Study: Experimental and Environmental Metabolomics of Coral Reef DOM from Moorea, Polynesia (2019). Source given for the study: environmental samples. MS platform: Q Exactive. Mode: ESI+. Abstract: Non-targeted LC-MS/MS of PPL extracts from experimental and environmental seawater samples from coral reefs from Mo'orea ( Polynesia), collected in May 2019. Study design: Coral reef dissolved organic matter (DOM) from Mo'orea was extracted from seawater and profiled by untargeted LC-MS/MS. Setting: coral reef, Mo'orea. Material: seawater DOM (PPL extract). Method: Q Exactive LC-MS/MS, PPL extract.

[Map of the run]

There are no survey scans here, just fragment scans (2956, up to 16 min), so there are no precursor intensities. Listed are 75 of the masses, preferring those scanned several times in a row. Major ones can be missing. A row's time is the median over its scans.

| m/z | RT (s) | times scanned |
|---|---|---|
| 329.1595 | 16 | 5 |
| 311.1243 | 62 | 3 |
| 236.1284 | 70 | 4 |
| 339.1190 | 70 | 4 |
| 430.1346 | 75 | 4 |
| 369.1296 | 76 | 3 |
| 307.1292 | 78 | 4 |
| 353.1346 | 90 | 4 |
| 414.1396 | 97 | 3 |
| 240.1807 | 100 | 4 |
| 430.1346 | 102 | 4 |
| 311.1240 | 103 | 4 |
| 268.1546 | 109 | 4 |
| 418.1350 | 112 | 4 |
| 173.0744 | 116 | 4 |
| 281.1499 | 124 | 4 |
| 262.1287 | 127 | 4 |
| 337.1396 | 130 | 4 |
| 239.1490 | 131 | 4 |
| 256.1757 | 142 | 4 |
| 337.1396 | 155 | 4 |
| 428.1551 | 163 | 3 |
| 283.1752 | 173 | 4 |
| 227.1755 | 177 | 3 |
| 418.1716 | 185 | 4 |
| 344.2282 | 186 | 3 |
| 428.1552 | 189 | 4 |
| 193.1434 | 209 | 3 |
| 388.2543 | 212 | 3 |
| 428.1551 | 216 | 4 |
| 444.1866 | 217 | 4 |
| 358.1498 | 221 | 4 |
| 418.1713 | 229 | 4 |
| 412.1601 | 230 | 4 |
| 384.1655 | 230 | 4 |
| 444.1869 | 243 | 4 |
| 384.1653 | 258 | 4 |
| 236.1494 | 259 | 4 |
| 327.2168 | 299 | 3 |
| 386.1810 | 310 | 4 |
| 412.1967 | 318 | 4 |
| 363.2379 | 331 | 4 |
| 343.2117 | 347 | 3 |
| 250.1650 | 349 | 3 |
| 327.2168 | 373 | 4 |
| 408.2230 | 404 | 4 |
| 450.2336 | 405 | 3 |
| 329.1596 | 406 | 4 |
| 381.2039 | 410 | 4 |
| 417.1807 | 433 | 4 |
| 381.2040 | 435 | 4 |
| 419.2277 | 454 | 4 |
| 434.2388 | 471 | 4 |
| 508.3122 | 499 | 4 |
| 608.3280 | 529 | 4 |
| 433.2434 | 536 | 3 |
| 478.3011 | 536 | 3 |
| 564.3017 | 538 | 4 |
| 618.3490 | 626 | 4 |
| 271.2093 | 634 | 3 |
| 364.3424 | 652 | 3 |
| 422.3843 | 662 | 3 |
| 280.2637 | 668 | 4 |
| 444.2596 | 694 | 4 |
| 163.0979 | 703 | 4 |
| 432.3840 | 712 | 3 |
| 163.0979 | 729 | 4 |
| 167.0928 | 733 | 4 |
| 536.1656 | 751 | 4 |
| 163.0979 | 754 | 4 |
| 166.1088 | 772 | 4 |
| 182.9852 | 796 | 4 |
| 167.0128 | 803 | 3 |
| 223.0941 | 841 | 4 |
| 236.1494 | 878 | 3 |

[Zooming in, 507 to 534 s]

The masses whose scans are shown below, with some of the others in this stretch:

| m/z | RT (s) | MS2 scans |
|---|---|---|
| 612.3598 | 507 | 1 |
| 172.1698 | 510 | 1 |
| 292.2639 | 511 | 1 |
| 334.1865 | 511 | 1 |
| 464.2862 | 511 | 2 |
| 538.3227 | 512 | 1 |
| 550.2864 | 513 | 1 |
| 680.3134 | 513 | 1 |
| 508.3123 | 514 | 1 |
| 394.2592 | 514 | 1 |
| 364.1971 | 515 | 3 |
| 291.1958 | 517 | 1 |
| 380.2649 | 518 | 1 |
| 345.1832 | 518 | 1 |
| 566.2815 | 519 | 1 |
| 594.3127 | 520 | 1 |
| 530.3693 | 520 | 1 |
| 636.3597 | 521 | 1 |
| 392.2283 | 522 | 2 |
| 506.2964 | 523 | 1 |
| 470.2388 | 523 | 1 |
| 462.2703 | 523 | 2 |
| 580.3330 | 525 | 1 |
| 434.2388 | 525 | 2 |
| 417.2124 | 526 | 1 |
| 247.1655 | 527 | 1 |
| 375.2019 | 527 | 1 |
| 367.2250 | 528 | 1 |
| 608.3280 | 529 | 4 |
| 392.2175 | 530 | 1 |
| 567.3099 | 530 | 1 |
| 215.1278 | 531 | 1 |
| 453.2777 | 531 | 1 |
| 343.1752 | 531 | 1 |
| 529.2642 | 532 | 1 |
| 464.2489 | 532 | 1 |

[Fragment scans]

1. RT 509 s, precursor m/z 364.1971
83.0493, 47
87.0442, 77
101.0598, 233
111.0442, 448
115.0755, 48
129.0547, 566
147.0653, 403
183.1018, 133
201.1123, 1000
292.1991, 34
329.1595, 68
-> [M+NH4]+ of C16H26O8; a weak lead is 6-[4-(5-carboxypentanoyloxy)butoxy]-6-oxohexanoic acid, O=C(O)CCCCC(=O)OCCCCOC(=O)CCCCC(=O)O or something close to it. Class: Carboxylic acids and derivatives.
Ranked candidates for C16H26O8 [M+NH4]+:
6-[4-(5-carboxypentanoyloxy)butoxy]-6-oxohexanoic acid, O=C(O)CCCCC(=O)OCCCCOC(=O)CCCCC(=O)O, p=41%
6-[3-(5-carboxypentanoyloxy)butoxy]-6-oxohexanoic acid, CC(CCOC(=O)CCCCC(=O)O)OC(=O)CCCCC(=O)O, p=15%
not listed, p=44%
Peak assignments:
83.0493: C5H7O+
87.0442: C4H7O2+
101.0598: C5H9O2+
111.0442: C6H7O2+
115.0755: C6H11O2+
147.0653: C6H11O4+
183.1018: C10H15O3+
201.1123: C10H17O4+
329.1595: C16H25O7+ loss of H2O + NH3

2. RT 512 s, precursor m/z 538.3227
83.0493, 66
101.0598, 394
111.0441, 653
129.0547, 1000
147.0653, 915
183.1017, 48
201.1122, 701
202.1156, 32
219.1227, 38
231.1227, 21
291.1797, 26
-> C25H48NO11+; most likely C25H44O11 as [M+NH4]+. No structure assigned.
Peak assignments:
83.0493: C5H7O+
101.0598: C5H9O2+
111.0441: C6H7O2+
147.0653: C6H11O4+
183.1017: C10H15O3+
201.1122: C10H17O4+

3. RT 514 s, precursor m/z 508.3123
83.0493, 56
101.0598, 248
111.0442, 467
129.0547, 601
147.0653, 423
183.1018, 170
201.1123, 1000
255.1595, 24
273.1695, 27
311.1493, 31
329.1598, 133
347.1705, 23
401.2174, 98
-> Likely O=C(CCCCC(=O)OCCCCOC(=O)CCCCC(=O)OCCCCO)OCCCCO (C24H42O10, [M+NH4]+). Class: Carboxylic acids and derivatives.
Ranked candidates for C24H42O10 [M+NH4]+:
O=C(CCCCC(=O)OCCCCOC(=O)CCCCC(=O)OCCCCO)OCCCCO, p=78%
not listed, p=22%
Peak assignments:
83.0493: C5H7O+
101.0598: C5H9O2+
111.0442: C6H7O2+
147.0653: C6H11O4+
183.1018: C10H15O3+
201.1123: C10H17O4+ from *C(=O)CCCCC(=O)OCCCCO

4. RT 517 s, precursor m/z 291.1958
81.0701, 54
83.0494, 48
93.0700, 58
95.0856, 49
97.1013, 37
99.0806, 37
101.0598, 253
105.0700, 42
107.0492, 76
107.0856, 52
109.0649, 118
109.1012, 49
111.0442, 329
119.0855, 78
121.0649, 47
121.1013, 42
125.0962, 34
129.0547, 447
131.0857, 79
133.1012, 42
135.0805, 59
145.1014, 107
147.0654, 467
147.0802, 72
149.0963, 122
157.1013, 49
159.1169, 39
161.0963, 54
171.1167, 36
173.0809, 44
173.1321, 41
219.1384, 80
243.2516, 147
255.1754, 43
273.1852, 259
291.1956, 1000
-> Ion formula C18H27O3+; adduct and structure open.
Peak assignments:
81.0701: C6H9+
83.0494: C5H7O+
93.0700: C7H9+
95.0856: C7H11+
97.1013: C7H13+
99.0806: C6H11O+
101.0598: C5H9O2+
105.0700: C8H9+
107.0492: C7H7O+
107.0856: C8H11+
109.0649: C7H9O+
109.1012: C8H13+
111.0442: C6H7O2+
119.0855: C9H11+
121.0649: C8H9O+
121.1013: C9H13+
125.0962: C8H13O+
131.0857: C10H11+
133.1012: C10H13+
135.0805: C9H11O+
145.1014: C11H13+
147.0802: C10H11O+
149.0963: C10H13O+
157.1013: C12H13+
159.1169: C12H15+
161.0963: C11H13O+
171.1167: C13H15+
173.1321: C13H17+
219.1384: C14H19O2+ loss of C4H8O
255.1754: C18H23O+ loss of 2 H2O
273.1852: C18H25O2+ loss of H2O
291.1956: precursor

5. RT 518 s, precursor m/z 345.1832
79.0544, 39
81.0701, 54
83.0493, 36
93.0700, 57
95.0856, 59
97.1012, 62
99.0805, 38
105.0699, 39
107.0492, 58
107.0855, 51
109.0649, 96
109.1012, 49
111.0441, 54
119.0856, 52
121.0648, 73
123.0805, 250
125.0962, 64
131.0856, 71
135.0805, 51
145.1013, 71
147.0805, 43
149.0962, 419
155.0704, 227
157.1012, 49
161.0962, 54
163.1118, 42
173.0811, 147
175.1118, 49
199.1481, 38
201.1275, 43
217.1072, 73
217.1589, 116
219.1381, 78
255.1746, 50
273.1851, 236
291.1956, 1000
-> Small ions: 173.0811 C8H13O4+, 155.0704 C8H11O3+, 149.0962 C10H13O+, 145.1013 C11H13+, 135.0805 C9H11O+, 131.0856 C10H11+, 125.0962 C8H13O+, 123.0805 C8H11O+, 121.0648 C8H9O+, 119.0856 C9H11+, 111.0441 C6H7O2+, 109.0649 C7H9O+, 107.0855 C8H11+, 107.0492 C7H7O+, 97.1012 C7H13+, 95.0856 C7H11+, 93.0700 C7H9+, 81.0701 C6H9+. No formula scored well. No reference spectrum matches.

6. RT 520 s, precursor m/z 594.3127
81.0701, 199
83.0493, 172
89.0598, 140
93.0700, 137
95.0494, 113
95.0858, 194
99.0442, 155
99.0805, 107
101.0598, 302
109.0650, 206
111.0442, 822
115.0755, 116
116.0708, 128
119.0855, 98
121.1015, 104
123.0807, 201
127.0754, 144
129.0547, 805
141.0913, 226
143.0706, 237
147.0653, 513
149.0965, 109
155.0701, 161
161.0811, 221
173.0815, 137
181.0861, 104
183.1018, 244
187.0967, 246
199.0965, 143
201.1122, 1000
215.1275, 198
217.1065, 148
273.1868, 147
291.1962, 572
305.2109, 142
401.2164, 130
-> C27H48NO13+; most likely C27H44O13 as [M+NH4]+. No structure assigned.
Peak assignments:
81.0701: C6H9+
83.0493: C5H7O+
89.0598: C4H9O2+
93.0700: C7H9+
95.0494: C6H7O+
95.0858: C7H11+
99.0442: C5H7O2+
99.0805: C6H11O+
101.0598: C5H9O2+
109.0650: C7H9O+
111.0442: C6H7O2+
115.0755: C6H11O2+
119.0855: C9H11+
121.1015: C9H13+
123.0807: C8H11O+
127.0754: C7H11O2+
141.0913: C8H13O2+
143.0706: C7H11O3+
147.0653: C6H11O4+
149.0965: C10H13O+
155.0701: C8H11O3+
161.0811: C7H13O4+
173.0815: C8H13O4+
181.0861: C10H13O3+
183.1018: C10H15O3+
187.0967: C9H15O4+
199.0965: C10H15O4+
201.1122: C10H17O4+
215.1275: C11H19O4+
217.1065: C10H17O5+
291.1962: C18H27O3+
305.2109: C19H29O3+
401.2164: C20H33O8+

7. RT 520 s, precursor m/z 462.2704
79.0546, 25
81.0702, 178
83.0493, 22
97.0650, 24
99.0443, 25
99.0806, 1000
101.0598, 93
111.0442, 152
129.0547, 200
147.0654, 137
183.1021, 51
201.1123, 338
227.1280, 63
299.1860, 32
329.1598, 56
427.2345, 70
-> C22H40NO9+; most likely C22H36O9 as [M+NH4]+. No structure assigned.
Peak assignments:
81.0702: C6H9+
99.0806: C6H11O+
101.0598: C5H9O2+
111.0442: C6H7O2+
147.0654: C6H11O4+
183.1021: C10H15O3+
201.1123: C10H17O4+
227.1280: C12H19O4+
329.1598: C16H25O7+

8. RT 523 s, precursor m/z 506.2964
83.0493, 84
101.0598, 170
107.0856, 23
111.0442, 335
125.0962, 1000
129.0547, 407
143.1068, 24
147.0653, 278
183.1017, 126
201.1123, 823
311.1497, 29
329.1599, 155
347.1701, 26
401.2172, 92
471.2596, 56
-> C24H44NO10+; most likely C24H40O10 as [M+NH4]+. No structure assigned.
Peak assignments:
83.0493: C5H7O+
101.0598: C5H9O2+
111.0442: C6H7O2+
125.0962: C8H13O+
147.0653: C6H11O4+
183.1017: C10H15O3+
201.1123: C10H17O4+
329.1599: C16H25O7+
401.2172: C20H33O8+
471.2596: C24H39O9+ loss of H2O + NH3

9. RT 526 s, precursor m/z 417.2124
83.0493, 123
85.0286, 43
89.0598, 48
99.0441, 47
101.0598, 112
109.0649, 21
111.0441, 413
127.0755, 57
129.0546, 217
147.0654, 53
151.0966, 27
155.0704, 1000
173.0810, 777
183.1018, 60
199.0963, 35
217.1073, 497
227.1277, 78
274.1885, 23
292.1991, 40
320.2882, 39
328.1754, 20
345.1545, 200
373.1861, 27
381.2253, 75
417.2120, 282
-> C20H33O9+; most likely C20H32O9 as [M+H]+. No structure assigned.
Ranked candidates for C20H32O9 [M+H]+:
O=C1CCCCC(=O)OCCOCCOC(=O)CCCCC(=O)OCCCCO1 (in silico), p=12%
CC1CCOC(=O)CCCCC(=O)OCCOCCOC(=O)CCCCC(=O)O1 (in silico), p=3%
not listed, p=85%
Peak assignments:
83.0493: C5H7O+
85.0286: C4H5O2+
89.0598: C4H9O2+
99.0441: C5H7O2+
101.0598: C5H9O2+
111.0441: C6H7O2+
127.0755: C7H11O2+
147.0654: C6H11O4+
155.0704: C8H11O3+
173.0810: C8H13O4+
183.1018: C10H15O3+
217.1073: C10H17O5+
227.1277: C12H19O4+
345.1545: C16H25O8+ loss of C4H8O
417.2120: precursor

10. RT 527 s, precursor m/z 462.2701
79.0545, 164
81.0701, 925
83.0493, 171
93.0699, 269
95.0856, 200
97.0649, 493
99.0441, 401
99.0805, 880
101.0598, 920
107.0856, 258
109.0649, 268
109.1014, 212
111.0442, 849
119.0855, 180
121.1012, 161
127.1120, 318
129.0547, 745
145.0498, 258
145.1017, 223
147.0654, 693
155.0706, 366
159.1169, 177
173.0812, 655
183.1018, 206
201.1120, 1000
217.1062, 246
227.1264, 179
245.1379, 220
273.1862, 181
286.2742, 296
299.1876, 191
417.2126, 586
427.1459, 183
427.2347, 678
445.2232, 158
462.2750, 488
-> Tentative composition C22H40NO9+.
Peak assignments:
79.0545: C6H7+
81.0701: C6H9+
83.0493: C5H7O+
93.0699: C7H9+
95.0856: C7H11+
97.0649: C6H9O+
99.0441: C5H7O2+
99.0805: C6H11O+
101.0598: C5H9O2+
107.0856: C8H11+
109.0649: C7H9O+
109.1014: C8H13+
111.0442: C6H7O2+
119.0855: C9H11+
121.1012: C9H13+
127.1120: C8H15O+
145.0498: C6H9O4+
145.1017: C11H13+
147.0654: C6H11O4+
155.0706: C8H11O3+
159.1169: C12H15+
173.0812: C8H13O4+
183.1018: C10H15O3+
201.1120: C10H17O4+
245.1379: C12H21O5+
286.2742: C17H36NO2+
299.1876: C19H25NO2+•
417.2126: C20H33O9+ loss of C2H7N
462.2750: precursor

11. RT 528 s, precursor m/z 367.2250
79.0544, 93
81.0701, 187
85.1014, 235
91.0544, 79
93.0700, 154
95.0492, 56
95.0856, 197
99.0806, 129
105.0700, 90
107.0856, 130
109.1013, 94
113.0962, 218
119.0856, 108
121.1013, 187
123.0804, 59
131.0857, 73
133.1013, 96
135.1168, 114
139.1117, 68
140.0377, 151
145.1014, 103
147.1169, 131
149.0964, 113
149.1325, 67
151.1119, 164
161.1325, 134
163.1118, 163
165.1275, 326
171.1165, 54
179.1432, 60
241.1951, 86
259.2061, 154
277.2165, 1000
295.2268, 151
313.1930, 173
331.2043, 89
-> Tentative composition C18H36ClO5+.
Peak assignments:
79.0544: C6H7+
81.0701: C6H9+
85.1014: C6H13+
91.0544: C7H7+
93.0700: C7H9+
95.0492: C6H7O+
95.0856: C7H11+
99.0806: C6H11O+
105.0700: C8H9+
107.0856: C8H11+
109.1013: C8H13+
113.0962: C7H13O+
119.0856: C9H11+
121.1013: C9H13+
123.0804: C8H11O+
131.0857: C10H11+
133.1013: C10H13+
135.1168: C10H15+
139.1117: C9H15O+
145.1014: C11H13+
147.1169: C11H15+
149.0964: C10H13O+
149.1325: C11H17+
151.1119: C10H15O+
161.1325: C12H17+
163.1118: C11H15O+
165.1275: C11H17O+
171.1165: C13H15+
179.1432: C12H19O+
259.2061: C18H27O+
277.2165: C18H29O2+
295.2268: C18H31O3+
313.1930: C18H30ClO2+ loss of 3 H2O
331.2043: C18H32ClO3+ loss of 2 H2O

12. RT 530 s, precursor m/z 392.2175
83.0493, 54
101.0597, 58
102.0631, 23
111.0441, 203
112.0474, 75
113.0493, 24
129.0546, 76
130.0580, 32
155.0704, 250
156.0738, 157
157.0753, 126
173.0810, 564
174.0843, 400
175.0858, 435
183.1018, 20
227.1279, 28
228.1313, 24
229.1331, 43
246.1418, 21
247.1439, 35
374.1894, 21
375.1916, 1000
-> Reads as magnesium adduct ion (MgC18H37O5Cl+).

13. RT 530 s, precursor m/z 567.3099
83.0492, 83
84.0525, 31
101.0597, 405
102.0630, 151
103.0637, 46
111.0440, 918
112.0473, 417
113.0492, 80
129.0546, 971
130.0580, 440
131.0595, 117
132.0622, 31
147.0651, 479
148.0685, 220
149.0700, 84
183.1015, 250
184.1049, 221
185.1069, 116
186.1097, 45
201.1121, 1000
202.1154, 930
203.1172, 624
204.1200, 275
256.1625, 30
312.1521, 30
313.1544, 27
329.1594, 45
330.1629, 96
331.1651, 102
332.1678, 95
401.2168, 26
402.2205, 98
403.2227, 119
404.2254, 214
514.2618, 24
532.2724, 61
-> Small ions: 147.0651 C6H11O4+, 111.0440 C6H7O2+, 101.0597 C5H9O2+, 83.0492 C5H7O+. No formula scored well. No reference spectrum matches.

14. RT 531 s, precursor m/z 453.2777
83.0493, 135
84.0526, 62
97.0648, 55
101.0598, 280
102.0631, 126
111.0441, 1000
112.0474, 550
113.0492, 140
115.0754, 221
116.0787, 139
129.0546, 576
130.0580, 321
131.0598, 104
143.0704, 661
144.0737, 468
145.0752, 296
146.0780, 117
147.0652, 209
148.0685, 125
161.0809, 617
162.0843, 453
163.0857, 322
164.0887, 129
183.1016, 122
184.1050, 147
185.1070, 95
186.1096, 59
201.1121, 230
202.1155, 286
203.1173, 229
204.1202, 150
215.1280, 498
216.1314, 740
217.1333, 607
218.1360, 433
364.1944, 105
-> Small ions: 161.0809 C7H13O4+, 147.0652 C6H11O4+, 143.0704 C7H11O3+, 115.0754 C6H11O2+, 111.0441 C6H7O2+, 101.0598 C5H9O2+, 97.0648 C6H9O+, 83.0493 C5H7O+. No formula scored well. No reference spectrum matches.

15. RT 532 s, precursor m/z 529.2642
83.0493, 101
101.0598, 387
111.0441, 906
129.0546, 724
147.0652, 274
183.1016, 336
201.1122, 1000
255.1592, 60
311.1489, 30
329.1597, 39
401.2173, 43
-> Tentative composition C26H41O11+. This ion alone may not settle the call.
Peak assignments:
83.0493: C5H7O+
101.0598: C5H9O2+
111.0441: C6H7O2+
147.0652: C6H11O4+
183.1016: C10H15O3+
201.1122: C10H17O4+
255.1592: C14H23O4+
401.2173: C20H33O8+

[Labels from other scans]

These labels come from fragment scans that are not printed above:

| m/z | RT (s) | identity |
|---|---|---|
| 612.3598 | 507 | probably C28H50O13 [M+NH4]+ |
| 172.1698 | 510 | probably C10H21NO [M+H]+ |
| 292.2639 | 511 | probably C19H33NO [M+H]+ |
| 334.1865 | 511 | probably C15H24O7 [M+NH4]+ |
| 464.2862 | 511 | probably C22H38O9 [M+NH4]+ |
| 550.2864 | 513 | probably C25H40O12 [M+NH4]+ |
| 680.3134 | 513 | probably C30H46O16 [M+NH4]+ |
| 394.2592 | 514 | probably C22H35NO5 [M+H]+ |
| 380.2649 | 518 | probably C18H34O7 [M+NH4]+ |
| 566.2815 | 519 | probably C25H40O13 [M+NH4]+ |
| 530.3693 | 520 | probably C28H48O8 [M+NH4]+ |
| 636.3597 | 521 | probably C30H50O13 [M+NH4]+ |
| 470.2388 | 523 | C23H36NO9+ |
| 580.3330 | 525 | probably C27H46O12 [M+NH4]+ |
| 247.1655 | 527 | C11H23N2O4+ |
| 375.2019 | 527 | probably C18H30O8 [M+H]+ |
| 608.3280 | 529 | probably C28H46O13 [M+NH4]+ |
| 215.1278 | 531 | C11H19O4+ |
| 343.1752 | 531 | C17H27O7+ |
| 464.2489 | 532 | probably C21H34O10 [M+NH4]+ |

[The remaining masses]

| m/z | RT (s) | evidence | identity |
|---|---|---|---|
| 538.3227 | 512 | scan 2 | probably C25H44O11 [M+NH4]+ |
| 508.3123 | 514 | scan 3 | likely O=C(CCCCC(=O)OCCCCOC(=O)CCCCC(=O)OCCCCO)OCCCCO, C24H42O10 [M+NH4]+, usually a lab contaminant |
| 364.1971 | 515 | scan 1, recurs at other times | tentatively 6-[4-(5-carboxypentanoyloxy)butoxy]-6-oxohexanoic acid or an isomer, C16H26O8 [M+NH4]+, usually a lab contaminant (perhaps background, or a peak's tail) |
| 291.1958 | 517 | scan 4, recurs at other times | C18H27O3+ (perhaps background, or a peak's tail) |
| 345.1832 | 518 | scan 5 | not assigned |
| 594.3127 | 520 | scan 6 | probably C27H44O13 [M+NH4]+ |
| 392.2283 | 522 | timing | probably [M+NH4]+ of the molecule that gives 375.2019 (C18H30O8) |
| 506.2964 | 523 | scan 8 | probably C24H40O10 [M+NH4]+ |
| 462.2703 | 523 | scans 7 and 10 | probably C22H36O9 [M+NH4]+ |
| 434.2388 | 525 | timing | probably [M+NH4]+ of the molecule that gives 417.2124 (C20H32O9) |
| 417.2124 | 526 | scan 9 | probably C20H32O9 [M+H]+ |
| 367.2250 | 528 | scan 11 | tentatively C18H36ClO5+ |
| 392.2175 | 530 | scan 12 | probably a magnesium adduct ion |
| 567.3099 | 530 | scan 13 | not assigned |
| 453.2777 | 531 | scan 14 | not assigned |
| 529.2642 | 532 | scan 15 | tentatively C26H41O11+ |

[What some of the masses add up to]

- At 526 s, 2 masses probably come from one molecule, C20H32O9: 417.2124 [M+H]+ and 434.2388 [M+NH4]+.
- At 527 s, 2 masses probably come from one molecule, C18H30O8: 375.2019 [M+H]+ and 392.2283 [M+NH4]+.